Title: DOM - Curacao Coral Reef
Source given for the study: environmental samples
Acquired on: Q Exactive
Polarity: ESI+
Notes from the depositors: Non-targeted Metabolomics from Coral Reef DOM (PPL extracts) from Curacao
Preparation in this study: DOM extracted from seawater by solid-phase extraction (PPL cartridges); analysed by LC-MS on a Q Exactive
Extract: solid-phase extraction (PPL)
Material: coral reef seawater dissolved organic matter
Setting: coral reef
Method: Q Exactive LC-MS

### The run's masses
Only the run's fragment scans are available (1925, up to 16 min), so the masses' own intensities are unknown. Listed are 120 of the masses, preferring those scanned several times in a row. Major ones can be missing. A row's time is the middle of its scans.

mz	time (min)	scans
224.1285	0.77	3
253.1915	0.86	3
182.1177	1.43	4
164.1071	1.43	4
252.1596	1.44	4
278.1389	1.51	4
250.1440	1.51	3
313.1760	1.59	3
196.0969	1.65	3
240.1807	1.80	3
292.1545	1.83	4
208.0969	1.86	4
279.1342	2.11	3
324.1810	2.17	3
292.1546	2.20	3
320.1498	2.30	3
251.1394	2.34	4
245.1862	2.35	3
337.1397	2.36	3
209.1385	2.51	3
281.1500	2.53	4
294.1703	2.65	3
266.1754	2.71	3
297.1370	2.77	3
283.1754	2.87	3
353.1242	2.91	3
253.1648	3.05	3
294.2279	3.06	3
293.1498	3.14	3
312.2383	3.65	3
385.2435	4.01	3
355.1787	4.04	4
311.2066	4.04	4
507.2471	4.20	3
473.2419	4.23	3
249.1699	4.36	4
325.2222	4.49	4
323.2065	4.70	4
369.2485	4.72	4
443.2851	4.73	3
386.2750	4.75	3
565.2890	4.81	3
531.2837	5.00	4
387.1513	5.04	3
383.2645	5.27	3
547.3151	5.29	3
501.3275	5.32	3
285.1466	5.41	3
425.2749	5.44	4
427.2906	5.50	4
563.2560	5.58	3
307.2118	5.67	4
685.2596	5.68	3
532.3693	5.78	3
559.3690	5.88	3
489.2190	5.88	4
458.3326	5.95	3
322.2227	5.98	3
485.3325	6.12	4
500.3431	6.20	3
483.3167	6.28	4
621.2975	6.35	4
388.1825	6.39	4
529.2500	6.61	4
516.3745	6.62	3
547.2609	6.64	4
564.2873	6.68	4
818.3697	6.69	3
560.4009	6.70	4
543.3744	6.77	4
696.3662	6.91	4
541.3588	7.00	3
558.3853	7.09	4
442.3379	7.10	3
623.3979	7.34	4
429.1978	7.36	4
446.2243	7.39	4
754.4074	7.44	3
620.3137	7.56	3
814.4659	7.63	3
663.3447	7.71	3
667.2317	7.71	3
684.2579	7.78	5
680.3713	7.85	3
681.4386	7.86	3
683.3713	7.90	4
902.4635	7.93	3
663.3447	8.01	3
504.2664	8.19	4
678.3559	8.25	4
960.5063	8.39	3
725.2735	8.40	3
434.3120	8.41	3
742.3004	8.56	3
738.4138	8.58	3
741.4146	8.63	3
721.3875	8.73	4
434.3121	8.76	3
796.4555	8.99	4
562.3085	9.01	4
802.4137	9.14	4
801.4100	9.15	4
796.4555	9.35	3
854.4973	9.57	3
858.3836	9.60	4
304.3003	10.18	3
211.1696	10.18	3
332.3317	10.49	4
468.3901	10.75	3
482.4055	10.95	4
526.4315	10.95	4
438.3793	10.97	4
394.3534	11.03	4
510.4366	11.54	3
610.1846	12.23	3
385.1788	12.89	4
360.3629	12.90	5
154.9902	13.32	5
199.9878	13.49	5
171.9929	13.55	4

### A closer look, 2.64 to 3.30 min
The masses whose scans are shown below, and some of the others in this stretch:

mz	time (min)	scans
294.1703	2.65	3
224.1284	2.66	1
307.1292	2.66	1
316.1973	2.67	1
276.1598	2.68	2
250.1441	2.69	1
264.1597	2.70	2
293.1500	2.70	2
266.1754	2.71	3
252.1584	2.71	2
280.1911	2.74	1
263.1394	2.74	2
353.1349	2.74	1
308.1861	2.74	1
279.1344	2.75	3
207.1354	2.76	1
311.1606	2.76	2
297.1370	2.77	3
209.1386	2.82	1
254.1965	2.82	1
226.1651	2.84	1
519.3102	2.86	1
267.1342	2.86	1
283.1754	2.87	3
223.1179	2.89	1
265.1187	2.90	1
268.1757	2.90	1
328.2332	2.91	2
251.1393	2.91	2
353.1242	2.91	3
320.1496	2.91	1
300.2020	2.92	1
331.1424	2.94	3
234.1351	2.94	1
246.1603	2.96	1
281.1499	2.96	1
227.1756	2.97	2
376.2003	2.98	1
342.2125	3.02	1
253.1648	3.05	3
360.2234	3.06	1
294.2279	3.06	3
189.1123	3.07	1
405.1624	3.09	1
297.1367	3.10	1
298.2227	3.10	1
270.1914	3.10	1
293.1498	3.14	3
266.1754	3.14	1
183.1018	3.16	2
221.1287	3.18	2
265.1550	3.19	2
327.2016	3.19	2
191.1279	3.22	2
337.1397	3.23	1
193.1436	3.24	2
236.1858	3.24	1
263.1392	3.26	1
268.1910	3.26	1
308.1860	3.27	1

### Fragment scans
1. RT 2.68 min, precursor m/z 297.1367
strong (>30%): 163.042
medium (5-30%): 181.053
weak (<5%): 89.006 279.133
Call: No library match. Ranked ion formulas (unconfirmed): C12H25O6S+, score 0.85. The first would be C12H24O6S as [M+H]+.

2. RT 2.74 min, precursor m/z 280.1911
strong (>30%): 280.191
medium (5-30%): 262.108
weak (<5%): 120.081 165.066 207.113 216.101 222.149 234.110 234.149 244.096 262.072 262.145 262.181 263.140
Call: Best ion formula, uncertain: C16H26NO3+. A better scan would help confirm this.

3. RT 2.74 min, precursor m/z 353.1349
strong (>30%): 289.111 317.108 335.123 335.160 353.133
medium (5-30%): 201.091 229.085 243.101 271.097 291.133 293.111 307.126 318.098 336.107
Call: Best ion formula, uncertain: C16H21N2O7+.

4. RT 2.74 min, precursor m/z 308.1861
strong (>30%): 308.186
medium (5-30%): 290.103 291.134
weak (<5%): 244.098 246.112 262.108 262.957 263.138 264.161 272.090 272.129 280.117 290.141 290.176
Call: Best ion formula, uncertain: C17H26NO4+. A better scan would help confirm this.

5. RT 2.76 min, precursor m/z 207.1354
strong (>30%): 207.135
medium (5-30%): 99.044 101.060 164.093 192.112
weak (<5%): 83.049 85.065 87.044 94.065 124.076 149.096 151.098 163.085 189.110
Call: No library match. Formula: undetermined. By mass alone: 164.093 C7H10N5+, 151.098 C7H11N4+, 101.060 C5H9O2+, 99.044 C5H7O2+, 83.049 C5H7O+.

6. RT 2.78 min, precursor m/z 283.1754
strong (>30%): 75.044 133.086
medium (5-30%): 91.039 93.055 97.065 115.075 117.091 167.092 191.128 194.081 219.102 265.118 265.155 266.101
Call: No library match. Ranked ion formulas (unconfirmed): C12H27O7+, score 0.62. The first would be C12H26O7 as [M+H]+. By mass alone: 133.086 C6H13O3+, 117.091 C6H13O2+, 93.055 C3H9O3+, 91.039 C3H7O3+, 75.044 C3H7O2+.

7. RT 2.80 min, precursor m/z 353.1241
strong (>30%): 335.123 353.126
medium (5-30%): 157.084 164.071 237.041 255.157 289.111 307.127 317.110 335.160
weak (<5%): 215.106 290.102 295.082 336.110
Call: Best ion formula, uncertain: C12H26NaO8S+.

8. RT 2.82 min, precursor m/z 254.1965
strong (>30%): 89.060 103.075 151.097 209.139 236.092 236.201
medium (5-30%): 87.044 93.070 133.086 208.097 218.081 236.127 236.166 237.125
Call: Likely formula C11H24O5 ([M+NH4]+, ion C11H28NO5+).

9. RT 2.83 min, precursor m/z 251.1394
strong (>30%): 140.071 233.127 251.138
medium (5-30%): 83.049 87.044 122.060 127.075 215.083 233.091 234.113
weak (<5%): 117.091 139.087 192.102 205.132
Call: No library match. Formula: undetermined. Neutral losses: NH3 to 234.113. By mass alone: 140.071 C7H10NO2+, 127.075 C7H11O2+, 122.060 C7H8NO+, 87.044 C4H7O2+, 83.049 C5H7O+.

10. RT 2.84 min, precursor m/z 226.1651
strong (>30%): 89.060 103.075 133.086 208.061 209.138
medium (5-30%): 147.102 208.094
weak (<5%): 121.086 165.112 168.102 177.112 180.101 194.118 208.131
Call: [M+NH4]+ of C9H20O5, probably COCCOCCOCCOCCO. Class: Organooxygen compounds.
Ranked candidates for C9H20O5 [M+NH4]+: COCCOCCOCCOCCO: 0.71; none of these: 0.29

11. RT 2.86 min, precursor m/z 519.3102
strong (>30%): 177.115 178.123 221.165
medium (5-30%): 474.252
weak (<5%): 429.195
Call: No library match. Ranked ion formulas (unconfirmed): C25H47N2O7S+, score 0.16. Neutral losses: C2H7N to 474.252.

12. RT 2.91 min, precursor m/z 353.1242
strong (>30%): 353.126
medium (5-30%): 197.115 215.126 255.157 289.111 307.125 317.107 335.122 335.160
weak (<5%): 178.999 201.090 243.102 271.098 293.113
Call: Best ion formula, uncertain: C12H26NaO8S+. A better scan would help confirm this.

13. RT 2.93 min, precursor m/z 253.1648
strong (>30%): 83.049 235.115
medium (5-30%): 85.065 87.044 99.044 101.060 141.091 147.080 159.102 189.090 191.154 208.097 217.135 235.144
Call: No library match. Formula: undetermined.

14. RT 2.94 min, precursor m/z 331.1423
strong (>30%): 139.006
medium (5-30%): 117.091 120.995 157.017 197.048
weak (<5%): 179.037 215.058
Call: Likely formula C12H26O8S ([M+H]+, ion C12H27O8S+).
Ranked candidates for C12H26O8S [M+H]+: CC(O)COC(C)COC(C)COCC(O)CS(=O)(=O)O (in silico): 0.06; CC(CO)OCC(C)OCC(C)OCC(O)CS(=O)(=O)O (in silico): 0.06; none of these: 0.88

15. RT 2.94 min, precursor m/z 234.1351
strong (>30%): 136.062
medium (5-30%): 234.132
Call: Likely formula C11H15N5O ([M+H]+, ion C11H16N5O+). A better scan would help confirm this.
Ranked candidates for C11H15N5O [M+H]+: [(1R,3S)-3-(6-aminopurin-9-yl)cyclopentyl]methanol, Nc1ncnc2c1ncn2C1CCC(CO)C1: 0.22; none of these: 0.78

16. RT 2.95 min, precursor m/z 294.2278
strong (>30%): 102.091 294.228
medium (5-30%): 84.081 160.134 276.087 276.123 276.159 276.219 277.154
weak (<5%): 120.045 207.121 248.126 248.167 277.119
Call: Best ion formula, uncertain: C14H32NO5+.

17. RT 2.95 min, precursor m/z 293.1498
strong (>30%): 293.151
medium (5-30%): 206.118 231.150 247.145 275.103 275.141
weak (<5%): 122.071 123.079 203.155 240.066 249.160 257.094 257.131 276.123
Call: Composition C15H21N2O4+; not identified further.

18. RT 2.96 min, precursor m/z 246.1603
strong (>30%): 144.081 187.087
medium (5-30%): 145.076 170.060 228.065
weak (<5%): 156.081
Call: Composition C14H20N3O+; not identified further.

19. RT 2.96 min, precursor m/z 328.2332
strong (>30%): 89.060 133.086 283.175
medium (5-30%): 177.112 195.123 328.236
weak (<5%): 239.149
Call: [M+NH4]+ of C14H30O7; best candidate, uncertain: CCOCCOCCOCCOCCOCCOCCO. Class: Organooxygen compounds.
Ranked candidates for C14H30O7 [M+NH4]+: CCOCCOCCOCCOCCOCCOCCO: 0.63; none of these: 0.37

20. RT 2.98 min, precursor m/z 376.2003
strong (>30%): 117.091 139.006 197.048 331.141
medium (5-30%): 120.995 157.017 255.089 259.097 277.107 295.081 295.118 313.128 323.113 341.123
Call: Likely formula C14H30O8S ([M+NH4]+, ion C14H34NO8S+).

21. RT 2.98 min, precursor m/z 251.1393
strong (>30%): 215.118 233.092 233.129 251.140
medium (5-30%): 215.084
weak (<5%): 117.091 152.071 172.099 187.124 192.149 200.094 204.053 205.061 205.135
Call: Best ion formula, uncertain: C13H19N2O3+.
Ranked candidates for C13H18N2O3 [M+H]+: Cladosin C (major tautomer), CC(C)=C1NC(=O)C(C(=N)C=CCC(C)O)=C1O: 0.26; none of these: 0.74

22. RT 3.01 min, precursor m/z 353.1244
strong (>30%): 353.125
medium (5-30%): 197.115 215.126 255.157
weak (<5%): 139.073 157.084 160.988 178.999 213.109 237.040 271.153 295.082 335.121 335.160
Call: Comes out with scan 14, and together they fit one molecule, C12H26O8S, as [M+H]+ there and [M+Na]+ here. So this ion is probably C12H26NaO8S+.

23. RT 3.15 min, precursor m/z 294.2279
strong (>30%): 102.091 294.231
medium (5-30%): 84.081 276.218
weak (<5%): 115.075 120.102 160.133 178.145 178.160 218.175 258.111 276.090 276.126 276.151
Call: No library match. Ranked ion formulas (unconfirmed): C14H32NO5+, score 0.91. The first would be C14H31NO5 as [M+H]+. By mass alone: 160.133 C8H18NO2+, 102.091 C5H12NO+, 84.081 C5H10N+.

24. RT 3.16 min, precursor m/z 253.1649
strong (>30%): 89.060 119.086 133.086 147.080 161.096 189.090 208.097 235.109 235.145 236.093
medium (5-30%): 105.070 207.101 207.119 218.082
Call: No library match. Formula: undetermined. By mass alone: 133.086 C6H13O3+, 89.060 C4H9O2+.

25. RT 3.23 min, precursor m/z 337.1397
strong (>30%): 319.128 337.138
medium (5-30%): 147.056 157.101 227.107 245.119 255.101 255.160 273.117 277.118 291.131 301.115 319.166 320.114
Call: Composition C16H21N2O6+; not identified further.

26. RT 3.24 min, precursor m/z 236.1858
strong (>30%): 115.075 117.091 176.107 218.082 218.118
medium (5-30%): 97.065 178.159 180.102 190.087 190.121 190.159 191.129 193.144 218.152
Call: Likely formula C11H22O4 ([M+NH4]+, ion C11H26NO4+).

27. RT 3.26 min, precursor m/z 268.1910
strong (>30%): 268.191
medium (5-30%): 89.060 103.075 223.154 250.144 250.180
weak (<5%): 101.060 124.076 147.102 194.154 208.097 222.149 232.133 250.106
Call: Best ion formula, uncertain: C15H26NO3+.

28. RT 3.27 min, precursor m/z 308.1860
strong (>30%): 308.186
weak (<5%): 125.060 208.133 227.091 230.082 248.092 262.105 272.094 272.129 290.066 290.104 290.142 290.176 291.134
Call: Likely formula C17H25NO4 ([M+H]+, ion C17H26NO4+).

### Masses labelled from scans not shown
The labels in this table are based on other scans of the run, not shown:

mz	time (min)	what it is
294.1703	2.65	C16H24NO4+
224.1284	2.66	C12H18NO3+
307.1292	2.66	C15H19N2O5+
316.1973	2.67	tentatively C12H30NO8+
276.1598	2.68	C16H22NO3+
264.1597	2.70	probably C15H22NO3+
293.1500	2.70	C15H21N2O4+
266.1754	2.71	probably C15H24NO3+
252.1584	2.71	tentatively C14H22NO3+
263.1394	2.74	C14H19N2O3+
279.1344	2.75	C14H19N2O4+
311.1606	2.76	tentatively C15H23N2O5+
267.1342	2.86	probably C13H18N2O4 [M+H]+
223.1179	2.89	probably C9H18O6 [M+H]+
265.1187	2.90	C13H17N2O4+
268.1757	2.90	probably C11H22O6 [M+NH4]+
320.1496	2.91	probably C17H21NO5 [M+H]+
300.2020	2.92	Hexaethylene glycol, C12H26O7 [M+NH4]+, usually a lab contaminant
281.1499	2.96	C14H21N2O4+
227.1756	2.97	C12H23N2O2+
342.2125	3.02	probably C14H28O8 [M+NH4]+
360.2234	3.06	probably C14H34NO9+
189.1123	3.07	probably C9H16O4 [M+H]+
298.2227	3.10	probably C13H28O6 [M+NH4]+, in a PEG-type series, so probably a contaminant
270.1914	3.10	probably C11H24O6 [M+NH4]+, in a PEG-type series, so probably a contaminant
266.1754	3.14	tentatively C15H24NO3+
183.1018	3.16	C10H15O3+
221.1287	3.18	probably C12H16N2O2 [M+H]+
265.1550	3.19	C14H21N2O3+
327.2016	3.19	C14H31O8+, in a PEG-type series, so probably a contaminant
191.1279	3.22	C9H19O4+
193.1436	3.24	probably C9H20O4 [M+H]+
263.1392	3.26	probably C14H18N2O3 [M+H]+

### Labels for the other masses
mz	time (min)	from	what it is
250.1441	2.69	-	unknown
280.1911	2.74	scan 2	tentatively C16H26NO3+
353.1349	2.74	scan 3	tentatively C16H21N2O7+
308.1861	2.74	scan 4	tentatively C17H26NO4+
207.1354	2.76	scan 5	unknown
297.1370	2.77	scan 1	unknown
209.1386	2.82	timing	probably [M+H]+ of the molecule that gives 226.1651 (likely COCCOCCOCCOCCO), usually a lab contaminant
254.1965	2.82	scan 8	probably C11H24O5 [M+NH4]+, in a PEG-type series, so probably a contaminant
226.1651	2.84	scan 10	likely COCCOCCOCCOCCO, C9H20O5 [M+NH4]+, usually a lab contaminant
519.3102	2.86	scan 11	unknown
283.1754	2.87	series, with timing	probably [M+H]+ of the molecule that gives 300.2020 (Hexaethylene glycol), usually a lab contaminant
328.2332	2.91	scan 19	tentatively CCOCCOCCOCCOCCOCCOCCO, C14H30O7 [M+NH4]+, usually a lab contaminant
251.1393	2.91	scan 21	tentatively C13H19N2O3+
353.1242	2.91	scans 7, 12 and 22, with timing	probably [M+Na]+ of the molecule that gives 331.1424 (C12H26O8S)
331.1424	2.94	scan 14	probably C12H26O8S [M+H]+
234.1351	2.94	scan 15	probably C11H15N5O [M+H]+
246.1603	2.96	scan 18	C14H20N3O+
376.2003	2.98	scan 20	probably C14H30O8S [M+NH4]+
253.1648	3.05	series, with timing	probably [M+H]+ of the molecule that gives 270.1914 (C11H24O6), in a PEG-type series, so probably a contaminant
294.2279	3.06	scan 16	tentatively C14H32NO5+
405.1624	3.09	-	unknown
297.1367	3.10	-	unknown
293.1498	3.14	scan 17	probably C15H21N2O4+
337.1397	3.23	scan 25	probably C16H21N2O6+
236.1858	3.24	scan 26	probably C11H22O4 [M+NH4]+
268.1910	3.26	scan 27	tentatively C15H26NO3+
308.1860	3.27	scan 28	probably C17H25NO4 [M+H]+

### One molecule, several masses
- At 2.84 min, 2 masses probably come from one molecule, likely COCCOCCOCCOCCO (C9H20O5), usually a lab contaminant: 226.1651 [M+NH4]+ and 209.1386 [M+H]+.
- At 2.92 min, 2 masses probably come from one molecule, Hexaethylene glycol (C12H26O7), usually a lab contaminant: 300.2020 [M+NH4]+ and 283.1754 [M+H]+.
- At 2.94 min, 2 masses probably come from one molecule, C12H26O8S: 331.1424 [M+H]+ and 353.1242 [M+Na]+.
- At 3.10 min, 2 masses probably come from one molecule, C11H24O6, in a PEG-type series, so probably a contaminant: 270.1914 [M+NH4]+ and 253.1648 [M+H]+.